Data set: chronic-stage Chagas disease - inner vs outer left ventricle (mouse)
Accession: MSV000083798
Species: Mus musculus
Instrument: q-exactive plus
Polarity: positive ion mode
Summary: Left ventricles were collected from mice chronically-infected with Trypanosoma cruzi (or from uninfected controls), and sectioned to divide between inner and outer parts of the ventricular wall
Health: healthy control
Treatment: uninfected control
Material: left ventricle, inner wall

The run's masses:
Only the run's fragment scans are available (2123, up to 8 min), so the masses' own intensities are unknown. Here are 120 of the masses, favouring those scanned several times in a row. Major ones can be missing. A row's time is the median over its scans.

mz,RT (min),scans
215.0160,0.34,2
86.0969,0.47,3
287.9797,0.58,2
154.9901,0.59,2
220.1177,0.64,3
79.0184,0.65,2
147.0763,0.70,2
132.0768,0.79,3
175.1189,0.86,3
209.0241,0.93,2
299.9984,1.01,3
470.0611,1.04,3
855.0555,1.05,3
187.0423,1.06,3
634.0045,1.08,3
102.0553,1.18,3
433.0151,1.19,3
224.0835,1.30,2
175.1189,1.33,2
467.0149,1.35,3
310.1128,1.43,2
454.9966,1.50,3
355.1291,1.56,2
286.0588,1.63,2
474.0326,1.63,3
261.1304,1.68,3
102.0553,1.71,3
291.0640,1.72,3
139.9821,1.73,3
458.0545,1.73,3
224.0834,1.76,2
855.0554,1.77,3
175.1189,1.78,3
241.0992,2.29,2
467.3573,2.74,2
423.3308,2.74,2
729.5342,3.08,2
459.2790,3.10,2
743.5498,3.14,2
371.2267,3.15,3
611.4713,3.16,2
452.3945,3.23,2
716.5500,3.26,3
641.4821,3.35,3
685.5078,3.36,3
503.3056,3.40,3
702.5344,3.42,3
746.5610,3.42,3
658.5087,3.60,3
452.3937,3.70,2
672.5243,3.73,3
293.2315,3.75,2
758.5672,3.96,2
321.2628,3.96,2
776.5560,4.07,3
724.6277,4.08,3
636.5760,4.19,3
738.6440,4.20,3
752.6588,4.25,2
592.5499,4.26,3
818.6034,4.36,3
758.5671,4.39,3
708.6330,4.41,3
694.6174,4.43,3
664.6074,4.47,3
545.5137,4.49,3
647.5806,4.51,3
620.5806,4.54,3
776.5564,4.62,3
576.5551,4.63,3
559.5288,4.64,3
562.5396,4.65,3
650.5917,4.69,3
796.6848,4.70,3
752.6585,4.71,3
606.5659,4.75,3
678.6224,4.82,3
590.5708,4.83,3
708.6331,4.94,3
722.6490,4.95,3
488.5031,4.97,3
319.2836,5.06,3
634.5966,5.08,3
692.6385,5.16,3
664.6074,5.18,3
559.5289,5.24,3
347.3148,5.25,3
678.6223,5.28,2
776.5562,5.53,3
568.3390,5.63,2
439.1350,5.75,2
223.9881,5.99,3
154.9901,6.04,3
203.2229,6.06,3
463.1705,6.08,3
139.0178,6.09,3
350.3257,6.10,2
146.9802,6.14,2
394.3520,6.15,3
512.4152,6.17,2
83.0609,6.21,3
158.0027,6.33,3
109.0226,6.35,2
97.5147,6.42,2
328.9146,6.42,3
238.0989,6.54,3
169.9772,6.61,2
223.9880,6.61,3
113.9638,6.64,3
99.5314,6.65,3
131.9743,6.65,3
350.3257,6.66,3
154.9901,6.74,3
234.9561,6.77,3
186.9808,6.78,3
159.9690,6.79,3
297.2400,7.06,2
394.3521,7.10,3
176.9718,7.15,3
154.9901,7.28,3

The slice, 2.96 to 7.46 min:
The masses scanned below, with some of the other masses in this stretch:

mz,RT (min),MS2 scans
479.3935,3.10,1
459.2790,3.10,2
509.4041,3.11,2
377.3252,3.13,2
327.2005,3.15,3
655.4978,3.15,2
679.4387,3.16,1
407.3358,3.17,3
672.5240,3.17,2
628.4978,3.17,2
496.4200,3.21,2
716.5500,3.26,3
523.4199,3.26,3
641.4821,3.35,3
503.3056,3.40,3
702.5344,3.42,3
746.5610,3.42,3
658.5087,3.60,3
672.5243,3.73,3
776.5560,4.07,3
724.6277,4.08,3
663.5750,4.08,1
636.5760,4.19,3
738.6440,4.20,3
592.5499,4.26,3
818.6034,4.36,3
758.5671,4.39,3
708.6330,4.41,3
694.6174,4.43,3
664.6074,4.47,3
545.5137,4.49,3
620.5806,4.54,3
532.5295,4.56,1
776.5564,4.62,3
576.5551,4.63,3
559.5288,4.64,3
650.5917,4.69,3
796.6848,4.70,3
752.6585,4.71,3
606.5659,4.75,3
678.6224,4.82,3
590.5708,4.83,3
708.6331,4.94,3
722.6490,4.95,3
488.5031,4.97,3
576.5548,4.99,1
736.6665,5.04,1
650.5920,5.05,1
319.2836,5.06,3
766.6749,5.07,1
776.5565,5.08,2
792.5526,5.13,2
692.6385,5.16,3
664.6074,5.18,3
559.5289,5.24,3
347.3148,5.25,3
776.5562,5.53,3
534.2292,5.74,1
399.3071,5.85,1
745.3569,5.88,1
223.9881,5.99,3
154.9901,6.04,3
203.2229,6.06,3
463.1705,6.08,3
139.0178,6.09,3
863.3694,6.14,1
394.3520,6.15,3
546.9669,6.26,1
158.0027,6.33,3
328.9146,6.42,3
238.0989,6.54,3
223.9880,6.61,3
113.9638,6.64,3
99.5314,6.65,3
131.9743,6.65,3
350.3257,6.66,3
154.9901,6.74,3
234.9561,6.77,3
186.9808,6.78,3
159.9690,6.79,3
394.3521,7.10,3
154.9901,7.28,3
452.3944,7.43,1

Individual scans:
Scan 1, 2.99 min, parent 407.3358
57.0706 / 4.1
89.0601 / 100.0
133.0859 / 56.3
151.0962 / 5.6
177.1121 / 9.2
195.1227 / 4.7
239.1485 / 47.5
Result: [M+H]+, C22H46O6, CCCCCCCCCCCCOCCOCCOCCOCCOCCO, Laureth-5 [level 2] Chain, branch and double-bond positions are not determined.
Annotated peaks:
- 57.0706: C4H9+
- 151.0962: C6H15O4+
- 195.1227: C8H19O5+
- 239.1485: C10H23O6+

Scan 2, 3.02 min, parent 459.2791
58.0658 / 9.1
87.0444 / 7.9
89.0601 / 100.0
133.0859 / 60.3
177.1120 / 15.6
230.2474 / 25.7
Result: Composition C20H43O11+; not identified further. May be an in-source fragment. Estimated probability 0.98.
Annotated peaks:
- 87.0444: C4H7O2+
- 89.0601: C4H9O2+

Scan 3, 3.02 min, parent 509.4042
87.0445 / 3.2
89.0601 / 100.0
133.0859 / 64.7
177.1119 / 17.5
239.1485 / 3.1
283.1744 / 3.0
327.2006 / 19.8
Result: Likely formula C27H56O8 ([M+H]+, ion C27H57O8+). Estimated probability 0.97.
Annotated peaks:
- 327.2006: C14H31O8+
Candidates for C27H56O8 [M+H]+, with the chance of each:
- CCCCCCCCCCCCCOCCOCCOCCOCCOCCOCCOCCO, p=0.17
- CCCCCCCCCCCC(C)OCCOCCOCCOCCOCCOCCOCCO (in silico), p=0.08
- CC(C)CCCCCCCCCCOCCOCCOCCOCCOCCOCCOCCO, p=0.04
- none of these, p=0.71

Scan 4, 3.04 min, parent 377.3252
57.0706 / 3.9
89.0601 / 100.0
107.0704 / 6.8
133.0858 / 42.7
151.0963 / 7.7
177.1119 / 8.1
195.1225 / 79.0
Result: Likely formula C21H44O5 ([M+H]+, ion C21H45O5+). Estimated probability 0.98.
Annotated peaks:
- 107.0704: C4H11O3+
- 151.0963: C6H15O4+
- 195.1225: C8H19O5+
Candidates for C21H44O5 [M+H]+, with the chance of each:
- 2-[2-[2-(2-tridecoxyethoxy)ethoxy]ethoxy]ethanol, CCCCCCCCCCCCCOCCOCCOCCOCCO, p=0.46
- 2-[2-[2-[2-(11-methyldodecoxy)ethoxy]ethoxy]ethoxy]ethanol, CC(C)CCCCCCCCCCOCCOCCOCCOCCO, p=0.03
- none of these, p=0.51

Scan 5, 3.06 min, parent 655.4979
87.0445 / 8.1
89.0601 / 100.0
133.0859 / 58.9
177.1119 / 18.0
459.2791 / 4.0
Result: [M+H]+ of C34H70O11; a weak lead is CCCCCCCCCCCCCCOCCOCCOCCOCCOCCOCCOCCOCCOCCOCCO or something close to it. Estimated probability 0.55. Class: Organooxygen compounds.
Annotated peaks:
- 87.0445: C4H7O2+
- 89.0601: C4H9O2+
- 459.2791: C20H43O11+

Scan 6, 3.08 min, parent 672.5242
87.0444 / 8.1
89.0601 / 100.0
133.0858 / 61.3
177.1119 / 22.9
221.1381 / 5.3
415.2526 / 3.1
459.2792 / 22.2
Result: Appears at about the same time as scan 5, and together they fit one molecule, C34H70O11, as [M+H]+ there and [M+NH4]+ here. So this ion is probably C34H74NO11+.
Annotated peaks:
- 87.0444: C4H7O2+
- 89.0601: C4H9O2+
- 221.1381: C10H21O5+
- 459.2792: C20H43O11+
Candidates for C34H70O11 [M+NH4]+, with the chance of each:
- CCCCCCCCCCCCCCOCCOCCOCCOCCOCCOCCOCCOCCOCCOCCO, p=0.28
- CCCCCCCCCCCCC(C)OCCOCCOCCOCCOCCOCCOCCOCCOCCOCCO (in silico), p=0.05
- none of these, p=0.67

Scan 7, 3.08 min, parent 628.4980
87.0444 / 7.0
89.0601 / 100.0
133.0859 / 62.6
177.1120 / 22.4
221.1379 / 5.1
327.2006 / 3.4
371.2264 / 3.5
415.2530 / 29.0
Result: Likely formula C32H66O10 ([M+NH4]+, ion C32H70NO10+). Estimated probability 0.94.
Annotated peaks:
- 87.0444: C4H7O2+
- 89.0601: C4H9O2+
- 221.1379: C10H21O5+
- 415.2530: C18H39O10+
Candidates for C32H66O10 [M+NH4]+, with the chance of each:
- CCCCCCCCCCCCCCOCCOCCOCCOCCOCCOCCOCCOCCOCCO, p=0.50
- none of these, p=0.50

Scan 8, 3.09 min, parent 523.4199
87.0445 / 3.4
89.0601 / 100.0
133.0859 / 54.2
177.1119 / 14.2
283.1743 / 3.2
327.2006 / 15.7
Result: Likely formula C28H58O8 ([M+H]+, ion C28H59O8+). Estimated probability 0.96.
Annotated peaks:
- 327.2006: C14H31O8+
Candidates for C28H58O8 [M+H]+, with the chance of each:
- CCCCCCCCCCCCCCOCCOCCOCCOCCOCCOCCOCCO, p=0.40
- CCCCCCCCCCCCC(C)OCCOCCOCCOCCOCCOCCOCCO (in silico), p=0.04
- none of these, p=0.56

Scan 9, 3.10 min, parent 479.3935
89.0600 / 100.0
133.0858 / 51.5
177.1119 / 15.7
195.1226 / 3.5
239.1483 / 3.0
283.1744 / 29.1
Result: Likely formula C26H54O7 ([M+H]+, ion C26H55O7+). Estimated probability 0.98. Class: Organooxygen compounds.
Annotated peaks:
- 283.1744: C12H27O7+
Candidates for C26H54O7 [M+H]+, with the chance of each:
- 3,6,9,12,15,18-Hexaoxadotriacontan-1-ol, CCCCCCCCCCCCCCOCCOCCOCCOCCOCCOCCO, p=0.29
- CCCCCCCCCCCCC(C)OCCOCCOCCOCCOCCOCCO (in silico), p=0.05
- none of these, p=0.66

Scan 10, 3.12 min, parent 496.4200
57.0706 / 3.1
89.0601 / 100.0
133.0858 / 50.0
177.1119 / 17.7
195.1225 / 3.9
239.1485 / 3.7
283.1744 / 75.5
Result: Likely formula C26H54O7 ([M+NH4]+, ion C26H58NO7+). Estimated probability 0.92.
Annotated peaks:
- 283.1744: C12H27O7+

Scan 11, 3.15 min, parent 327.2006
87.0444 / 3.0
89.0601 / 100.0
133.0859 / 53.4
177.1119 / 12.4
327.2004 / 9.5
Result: Composition C14H31O8+; not identified further. Estimated probability 1.00.
Annotated peaks:
- 89.0601: C4H9O2+
- 327.2004: precursor

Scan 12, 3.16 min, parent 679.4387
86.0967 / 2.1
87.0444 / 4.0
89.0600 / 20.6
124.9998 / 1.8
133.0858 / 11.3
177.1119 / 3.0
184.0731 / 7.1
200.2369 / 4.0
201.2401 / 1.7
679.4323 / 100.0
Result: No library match. No formula scored well. Small ions: 89.0600 C4H9O2+, 87.0444 C4H7O2+, 86.0967 C5H12N+.

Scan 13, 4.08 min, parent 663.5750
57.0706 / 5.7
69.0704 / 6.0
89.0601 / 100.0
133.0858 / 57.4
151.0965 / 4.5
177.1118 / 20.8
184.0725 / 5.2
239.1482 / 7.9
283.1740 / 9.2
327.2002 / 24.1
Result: Best ion formula, uncertain: C38H79O8+. Estimated probability 0.77.
Annotated peaks:
- 57.0706: C4H9+
- 69.0704: C5H9+
- 151.0965: C6H15O4+
- 239.1482: C10H23O6+

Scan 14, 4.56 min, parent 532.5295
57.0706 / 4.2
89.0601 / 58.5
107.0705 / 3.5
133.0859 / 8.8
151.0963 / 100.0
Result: [M+NH4]+ of C32H66O4; a weak lead is 2-[2-(2-hexacosoxyethoxy)ethoxy]ethanol, CCCCCCCCCCCCCCCCCCCCCCCCCCOCCOCCOCCO or something close to it. Estimated probability 0.51.
Annotated peaks:
- 57.0706: C4H9+
- 151.0963: C6H15O4+
Candidates for C32H66O4 [M+NH4]+, with the chance of each:
- 2-[2-(2-hexacosoxyethoxy)ethoxy]ethanol, CCCCCCCCCCCCCCCCCCCCCCCCCCOCCOCCOCCO, p=0.32
- 1-[2-[2-(2-tridecoxyethoxy)ethoxy]ethoxy]tridecane, CCCCCCCCCCCCCOCCOCCOCCOCCCCCCCCCCCCC, p=0.06
- none of these, p=0.62

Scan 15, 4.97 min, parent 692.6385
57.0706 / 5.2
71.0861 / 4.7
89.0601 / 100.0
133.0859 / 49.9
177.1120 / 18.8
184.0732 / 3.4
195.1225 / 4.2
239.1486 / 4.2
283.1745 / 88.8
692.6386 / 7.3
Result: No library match. No formula scored well. Small ions: 89.0601 C4H9O2+, 57.0706 C4H9+.

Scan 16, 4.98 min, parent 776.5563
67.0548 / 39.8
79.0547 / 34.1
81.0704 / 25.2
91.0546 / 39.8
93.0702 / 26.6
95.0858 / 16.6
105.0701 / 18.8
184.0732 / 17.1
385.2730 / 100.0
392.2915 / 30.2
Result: Best ion formula, uncertain: C45H79NO7P+. Estimated probability 0.85.
Annotated peaks:
- 67.0548: C5H7+
- 79.0547: C6H7+
- 81.0704: C6H9+
- 91.0546: C7H7+
- 93.0702: C7H9+
- 95.0858: C7H11+
- 105.0701: C8H9+
- 184.0732: C5H15NO4P+
- 392.2915: C20H43NO4P+

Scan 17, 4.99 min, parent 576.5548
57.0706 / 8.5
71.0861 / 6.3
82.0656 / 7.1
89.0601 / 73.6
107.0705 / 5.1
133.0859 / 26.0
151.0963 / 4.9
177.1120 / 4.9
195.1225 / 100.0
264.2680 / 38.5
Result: Best ion formula, uncertain: C34H74NO5+. Estimated probability 0.58.
Annotated peaks:
- 57.0706: C4H9+
- 71.0861: C5H11+
- 107.0705: C4H11O3+
- 151.0963: C6H15O4+
- 195.1225: C8H19O5+
- 264.2680: C18H34N+

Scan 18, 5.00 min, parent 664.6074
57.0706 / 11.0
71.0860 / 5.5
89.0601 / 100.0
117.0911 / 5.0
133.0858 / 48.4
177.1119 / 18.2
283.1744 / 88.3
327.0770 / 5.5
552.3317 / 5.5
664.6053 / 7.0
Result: Best ion formula, uncertain: C38H82NO7+. Estimated probability 0.63.
Annotated peaks:
- 57.0706: C4H9+
- 71.0860: C5H11+
- 117.0911: C6H13O2+
- 283.1744: C12H27O7+
- 664.6053: precursor
Candidates for C38H78O7 [M+NH4]+, with the chance of each:
- CCCCCCCCCCCCCOCCOCCOCCOCCOCCOCCOCCCCCCCCCCCCC, p=0.13
- CCCCCCCCCCCCCCCCCCCCCCCCCCOCCOCCOCCOCCOCCOCCO (in silico), p=0.06
- none of these, p=0.81

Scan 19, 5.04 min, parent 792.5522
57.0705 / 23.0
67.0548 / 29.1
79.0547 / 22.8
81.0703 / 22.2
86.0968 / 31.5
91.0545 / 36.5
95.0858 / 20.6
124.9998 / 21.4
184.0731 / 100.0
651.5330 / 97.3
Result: Best ion formula, uncertain: C45H79NO8P+. Estimated probability 0.85. Class: Glycerophospholipids.
Annotated peaks:
- 57.0705: C4H9+
- 67.0548: C5H7+
- 79.0547: C6H7+
- 81.0703: C6H9+
- 86.0968: C5H12N+
- 91.0545: C7H7+
- 95.0858: C7H11+
- 124.9998: C2H6O4P+
- 184.0731: C5H15NO4P+

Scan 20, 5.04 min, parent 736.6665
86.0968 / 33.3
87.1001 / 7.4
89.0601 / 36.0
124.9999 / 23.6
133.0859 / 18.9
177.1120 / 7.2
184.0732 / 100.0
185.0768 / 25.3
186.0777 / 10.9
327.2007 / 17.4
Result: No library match. No formula scored well. Small ions: 89.0601 C4H9O2+, 86.0968 C5H12N+.

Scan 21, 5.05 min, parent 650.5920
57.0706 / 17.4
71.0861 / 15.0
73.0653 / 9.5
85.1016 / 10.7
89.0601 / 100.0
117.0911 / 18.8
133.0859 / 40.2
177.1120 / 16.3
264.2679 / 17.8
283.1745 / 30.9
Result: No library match. No formula scored well. Small ions: 117.0911 C6H13O2+, 89.0601 C4H9O2+, 85.1016 C6H13+, 73.0653 C4H9O+, 71.0861 C5H11+, 57.0706 C4H9+.

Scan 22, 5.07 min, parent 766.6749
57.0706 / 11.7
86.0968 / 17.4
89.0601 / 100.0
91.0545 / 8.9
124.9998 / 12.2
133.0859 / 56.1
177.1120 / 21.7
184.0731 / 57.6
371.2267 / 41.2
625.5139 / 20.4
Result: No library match. No formula scored well. Small ions: 91.0545 C7H7+, 89.0601 C4H9O2+, 86.0968 C5H12N+, 57.0706 C4H9+.

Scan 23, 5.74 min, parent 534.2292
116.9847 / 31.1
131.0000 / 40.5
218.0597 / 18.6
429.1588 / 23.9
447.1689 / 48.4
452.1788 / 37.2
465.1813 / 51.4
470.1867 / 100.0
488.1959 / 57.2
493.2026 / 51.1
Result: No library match. No formula scored well.

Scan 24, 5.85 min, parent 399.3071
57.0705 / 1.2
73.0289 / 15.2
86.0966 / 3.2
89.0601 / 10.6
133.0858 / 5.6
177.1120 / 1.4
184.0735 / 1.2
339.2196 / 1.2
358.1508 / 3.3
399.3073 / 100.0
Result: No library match. No formula scored well. Small ions: 89.0601 C4H9O2+, 86.0966 C5H12N+, 73.0289 C3H5O2+, 57.0705 C4H9+.

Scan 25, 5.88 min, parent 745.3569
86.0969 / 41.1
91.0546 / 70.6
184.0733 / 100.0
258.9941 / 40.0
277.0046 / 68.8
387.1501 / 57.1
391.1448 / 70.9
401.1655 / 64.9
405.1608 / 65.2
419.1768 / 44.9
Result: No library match. No formula scored well. Small ions: 91.0546 C7H7+, 86.0969 C5H12N+.

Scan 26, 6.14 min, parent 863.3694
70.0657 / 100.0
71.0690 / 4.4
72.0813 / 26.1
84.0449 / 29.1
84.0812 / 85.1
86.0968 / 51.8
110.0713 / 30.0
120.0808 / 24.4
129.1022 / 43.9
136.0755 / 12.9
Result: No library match. No formula scored well. Small ions: 120.0808 C8H10N+, 110.0713 C5H8N3+, 86.0968 C5H12N+, 84.0812 C5H10N+, 84.0449 C4H6NO+, 72.0813 C4H10N+, 70.0657 C4H8N+.

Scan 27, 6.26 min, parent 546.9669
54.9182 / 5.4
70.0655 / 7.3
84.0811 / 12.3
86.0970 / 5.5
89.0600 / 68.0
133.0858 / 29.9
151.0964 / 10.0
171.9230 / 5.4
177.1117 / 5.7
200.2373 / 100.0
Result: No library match. No formula scored well. Small ions: 89.0600 C4H9O2+, 86.0970 C5H12N+, 84.0811 C5H10N+, 70.0655 C4H8N+.

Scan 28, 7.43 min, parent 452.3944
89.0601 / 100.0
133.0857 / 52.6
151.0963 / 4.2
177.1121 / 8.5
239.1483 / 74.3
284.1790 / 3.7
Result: [M+NH4]+ of C24H50O6; a weak lead is CCCCCCCCCCCCCCOCCOCCOCCOCCOCCO or something close to it. Estimated probability 0.52.
Annotated peaks:
- 151.0963: C6H15O4+
- 239.1483: C10H23O6+
Candidates for C24H50O6 [M+NH4]+, with the chance of each:
- CCCCCCCCCCCCCCOCCOCCOCCOCCOCCO, p=0.44
- none of these, p=0.56

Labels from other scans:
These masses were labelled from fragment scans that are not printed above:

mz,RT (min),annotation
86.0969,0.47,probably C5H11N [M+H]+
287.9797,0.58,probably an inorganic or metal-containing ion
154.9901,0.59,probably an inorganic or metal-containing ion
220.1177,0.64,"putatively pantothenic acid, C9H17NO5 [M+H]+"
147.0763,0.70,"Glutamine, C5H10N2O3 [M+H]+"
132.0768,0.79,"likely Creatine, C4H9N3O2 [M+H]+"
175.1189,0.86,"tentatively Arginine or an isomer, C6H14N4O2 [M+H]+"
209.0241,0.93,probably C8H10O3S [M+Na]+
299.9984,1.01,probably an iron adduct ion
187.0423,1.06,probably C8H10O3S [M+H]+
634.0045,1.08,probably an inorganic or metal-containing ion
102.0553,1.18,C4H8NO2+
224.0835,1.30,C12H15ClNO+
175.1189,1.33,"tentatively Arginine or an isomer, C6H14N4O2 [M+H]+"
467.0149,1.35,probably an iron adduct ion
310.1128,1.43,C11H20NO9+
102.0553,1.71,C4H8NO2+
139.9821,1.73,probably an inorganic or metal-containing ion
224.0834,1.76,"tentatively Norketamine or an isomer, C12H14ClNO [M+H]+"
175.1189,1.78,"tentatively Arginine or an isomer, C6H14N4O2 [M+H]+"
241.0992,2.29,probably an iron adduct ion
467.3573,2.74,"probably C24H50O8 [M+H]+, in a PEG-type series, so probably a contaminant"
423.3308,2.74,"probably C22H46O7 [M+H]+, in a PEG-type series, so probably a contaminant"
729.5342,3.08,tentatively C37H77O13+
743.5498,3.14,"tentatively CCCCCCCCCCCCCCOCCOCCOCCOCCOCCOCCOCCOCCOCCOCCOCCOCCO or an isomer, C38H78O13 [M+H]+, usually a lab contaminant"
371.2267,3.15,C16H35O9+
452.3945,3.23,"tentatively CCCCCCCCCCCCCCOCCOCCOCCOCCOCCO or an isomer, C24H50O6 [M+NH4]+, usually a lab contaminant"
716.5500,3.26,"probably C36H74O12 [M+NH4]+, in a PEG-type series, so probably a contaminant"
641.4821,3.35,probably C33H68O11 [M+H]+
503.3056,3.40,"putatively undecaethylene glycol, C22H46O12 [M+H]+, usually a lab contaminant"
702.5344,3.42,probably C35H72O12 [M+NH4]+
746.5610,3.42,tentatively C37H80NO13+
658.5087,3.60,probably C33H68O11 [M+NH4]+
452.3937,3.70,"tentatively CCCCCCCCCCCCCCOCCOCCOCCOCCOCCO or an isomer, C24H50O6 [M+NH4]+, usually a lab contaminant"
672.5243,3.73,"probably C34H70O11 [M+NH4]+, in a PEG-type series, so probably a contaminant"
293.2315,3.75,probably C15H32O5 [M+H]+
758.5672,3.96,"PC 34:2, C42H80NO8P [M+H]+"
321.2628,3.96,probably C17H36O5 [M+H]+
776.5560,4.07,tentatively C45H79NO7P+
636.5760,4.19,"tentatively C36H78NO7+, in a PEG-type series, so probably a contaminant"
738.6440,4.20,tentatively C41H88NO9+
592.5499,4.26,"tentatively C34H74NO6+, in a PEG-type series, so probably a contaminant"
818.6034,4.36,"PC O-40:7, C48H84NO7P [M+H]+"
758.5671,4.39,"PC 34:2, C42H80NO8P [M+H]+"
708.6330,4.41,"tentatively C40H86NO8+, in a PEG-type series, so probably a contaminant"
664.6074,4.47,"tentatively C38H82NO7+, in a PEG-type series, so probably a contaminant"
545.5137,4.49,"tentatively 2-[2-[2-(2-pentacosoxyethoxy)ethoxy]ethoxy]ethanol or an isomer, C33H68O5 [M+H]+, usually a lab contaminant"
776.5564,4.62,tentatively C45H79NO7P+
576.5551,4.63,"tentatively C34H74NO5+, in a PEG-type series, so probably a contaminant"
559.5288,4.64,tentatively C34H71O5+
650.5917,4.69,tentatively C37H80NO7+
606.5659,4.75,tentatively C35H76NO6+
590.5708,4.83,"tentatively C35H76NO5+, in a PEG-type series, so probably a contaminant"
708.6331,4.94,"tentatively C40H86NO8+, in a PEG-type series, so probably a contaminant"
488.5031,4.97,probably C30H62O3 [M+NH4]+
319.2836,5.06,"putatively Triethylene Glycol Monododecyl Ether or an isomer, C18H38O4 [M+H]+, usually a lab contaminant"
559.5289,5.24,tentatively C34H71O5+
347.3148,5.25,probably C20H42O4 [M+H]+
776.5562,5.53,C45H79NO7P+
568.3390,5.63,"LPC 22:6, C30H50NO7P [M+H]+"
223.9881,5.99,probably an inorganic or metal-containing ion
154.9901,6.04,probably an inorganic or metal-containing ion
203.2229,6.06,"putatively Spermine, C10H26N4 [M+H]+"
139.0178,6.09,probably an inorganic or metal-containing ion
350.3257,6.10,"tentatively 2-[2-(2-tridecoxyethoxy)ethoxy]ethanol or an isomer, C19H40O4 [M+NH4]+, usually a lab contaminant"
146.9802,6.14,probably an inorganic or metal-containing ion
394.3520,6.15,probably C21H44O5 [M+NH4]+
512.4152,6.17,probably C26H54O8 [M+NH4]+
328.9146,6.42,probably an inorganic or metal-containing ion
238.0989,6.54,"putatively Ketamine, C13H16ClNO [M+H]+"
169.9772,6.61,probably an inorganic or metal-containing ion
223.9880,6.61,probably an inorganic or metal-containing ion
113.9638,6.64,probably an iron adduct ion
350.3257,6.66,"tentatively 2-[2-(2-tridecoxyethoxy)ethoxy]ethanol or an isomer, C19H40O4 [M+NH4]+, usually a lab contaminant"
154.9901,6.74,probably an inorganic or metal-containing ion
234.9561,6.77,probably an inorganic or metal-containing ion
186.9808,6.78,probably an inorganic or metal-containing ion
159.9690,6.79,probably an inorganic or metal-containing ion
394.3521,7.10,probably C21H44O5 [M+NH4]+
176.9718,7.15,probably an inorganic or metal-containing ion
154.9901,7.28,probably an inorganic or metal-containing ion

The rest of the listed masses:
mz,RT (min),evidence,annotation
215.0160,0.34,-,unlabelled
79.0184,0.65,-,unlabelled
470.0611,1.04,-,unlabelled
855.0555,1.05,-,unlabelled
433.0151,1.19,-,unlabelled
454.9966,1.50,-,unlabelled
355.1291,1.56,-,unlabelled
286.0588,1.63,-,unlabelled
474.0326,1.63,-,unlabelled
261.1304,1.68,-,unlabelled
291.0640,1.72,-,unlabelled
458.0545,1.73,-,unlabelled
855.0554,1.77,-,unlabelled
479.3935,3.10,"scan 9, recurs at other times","probably C26H54O7 [M+H]+ (perhaps background, or a peak's tail)"
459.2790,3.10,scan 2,C20H43O11+
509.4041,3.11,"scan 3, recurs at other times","probably C27H56O8 [M+H]+ (perhaps background, or a peak's tail)"
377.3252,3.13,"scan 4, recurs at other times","probably C21H44O5 [M+H]+ (perhaps background, or a peak's tail)"
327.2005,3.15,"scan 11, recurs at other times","C14H31O8+ (perhaps background, or a peak's tail)"
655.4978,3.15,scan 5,"tentatively CCCCCCCCCCCCCCOCCOCCOCCOCCOCCOCCOCCOCCOCCOCCO or an isomer, C34H70O11 [M+H]+, usually a lab contaminant"
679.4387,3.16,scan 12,unlabelled
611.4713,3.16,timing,"probably [M+H]+ of the molecule that gives 628.4978 (C32H66O10), in a PEG-type series, so probably a contaminant"
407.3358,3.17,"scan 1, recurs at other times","putatively Laureth-5 or an isomer, C22H46O6 [M+H]+, usually a lab contaminant (perhaps background, or a peak's tail)"
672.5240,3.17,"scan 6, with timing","probably [M+NH4]+ of the molecule that gives 655.4978 (C34H70O11), usually a lab contaminant"
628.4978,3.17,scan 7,"probably C32H66O10 [M+NH4]+, in a PEG-type series, so probably a contaminant"
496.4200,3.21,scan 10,"probably C26H54O7 [M+NH4]+, in a PEG-type series, so probably a contaminant"
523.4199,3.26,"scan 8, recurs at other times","probably C28H58O8 [M+H]+ (perhaps background, or a peak's tail)"
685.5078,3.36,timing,probably [M+H]+ of the molecule that gives 702.5344 (C35H72O12)
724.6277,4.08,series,"probably an ethoxylated polymer, in a series with steps of C2H4O"
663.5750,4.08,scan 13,tentatively C38H79O8+
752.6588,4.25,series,"probably an ethoxylated polymer, in a series with steps of C2H4O"
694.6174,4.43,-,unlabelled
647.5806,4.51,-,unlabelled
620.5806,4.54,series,"probably an ethoxylated polymer, in a series with steps of C2H4O"
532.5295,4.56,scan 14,"tentatively 2-[2-(2-hexacosoxyethoxy)ethoxy]ethanol or an isomer, C32H66O4 [M+NH4]+, usually a lab contaminant"
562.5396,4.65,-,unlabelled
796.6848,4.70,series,"probably an ethoxylated polymer, in a series with steps of C2H4O"
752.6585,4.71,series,"probably an ethoxylated polymer, in a series with steps of C2H4O"
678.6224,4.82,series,"probably an ethoxylated polymer, in a series with steps of C2H4O"
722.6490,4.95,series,"probably an ethoxylated polymer, in a series with steps of C2H4O"
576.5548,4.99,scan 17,"tentatively C34H74NO5+, in a PEG-type series, so probably a contaminant"
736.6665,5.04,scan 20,unlabelled
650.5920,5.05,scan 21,unlabelled
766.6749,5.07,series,"probably an ethoxylated polymer, in a series with steps of C2H4O"
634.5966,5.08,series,"probably an ethoxylated polymer, in a series with steps of C2H4O"
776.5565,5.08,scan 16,tentatively C45H79NO7P+
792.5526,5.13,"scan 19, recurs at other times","tentatively C45H79NO8P+ (perhaps background, or a peak's tail)"
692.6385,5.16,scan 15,unlabelled
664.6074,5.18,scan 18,"tentatively C38H82NO7+, in a PEG-type series, so probably a contaminant"
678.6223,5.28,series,"probably an ethoxylated polymer, in a series with steps of C2H4O"
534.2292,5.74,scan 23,unlabelled
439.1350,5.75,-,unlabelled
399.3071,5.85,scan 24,unlabelled
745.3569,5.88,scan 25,unlabelled
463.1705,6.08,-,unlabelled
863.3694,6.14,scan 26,unlabelled
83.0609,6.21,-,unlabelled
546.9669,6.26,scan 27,unlabelled
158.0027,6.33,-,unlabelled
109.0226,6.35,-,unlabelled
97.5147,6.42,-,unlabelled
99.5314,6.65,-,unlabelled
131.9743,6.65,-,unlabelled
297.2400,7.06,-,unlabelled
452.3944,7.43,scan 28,"tentatively CCCCCCCCCCCCCCOCCOCCOCCOCCOCCO or an isomer, C24H50O6 [M+NH4]+, usually a lab contaminant"

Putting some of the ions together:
- At 3.15 min, 2 masses probably come from one molecule, tentatively CCCCCCCCCCCCCCOCCOCCOCCOCCOCCOCCOCCOCCOCCOCCO or an isomer (C34H70O11), usually a lab contaminant: 655.4978 [M+H]+ and 672.5240 [M+NH4]+.
- At 3.17 min, 2 masses probably come from one molecule, C32H66O10, in a PEG-type series, so probably a contaminant: 628.4978 [M+NH4]+ and 611.4713 [M+H]+.
- At 3.42 min, 2 masses probably come from one molecule, C35H72O12: 702.5344 [M+NH4]+ and 685.5078 [M+H]+.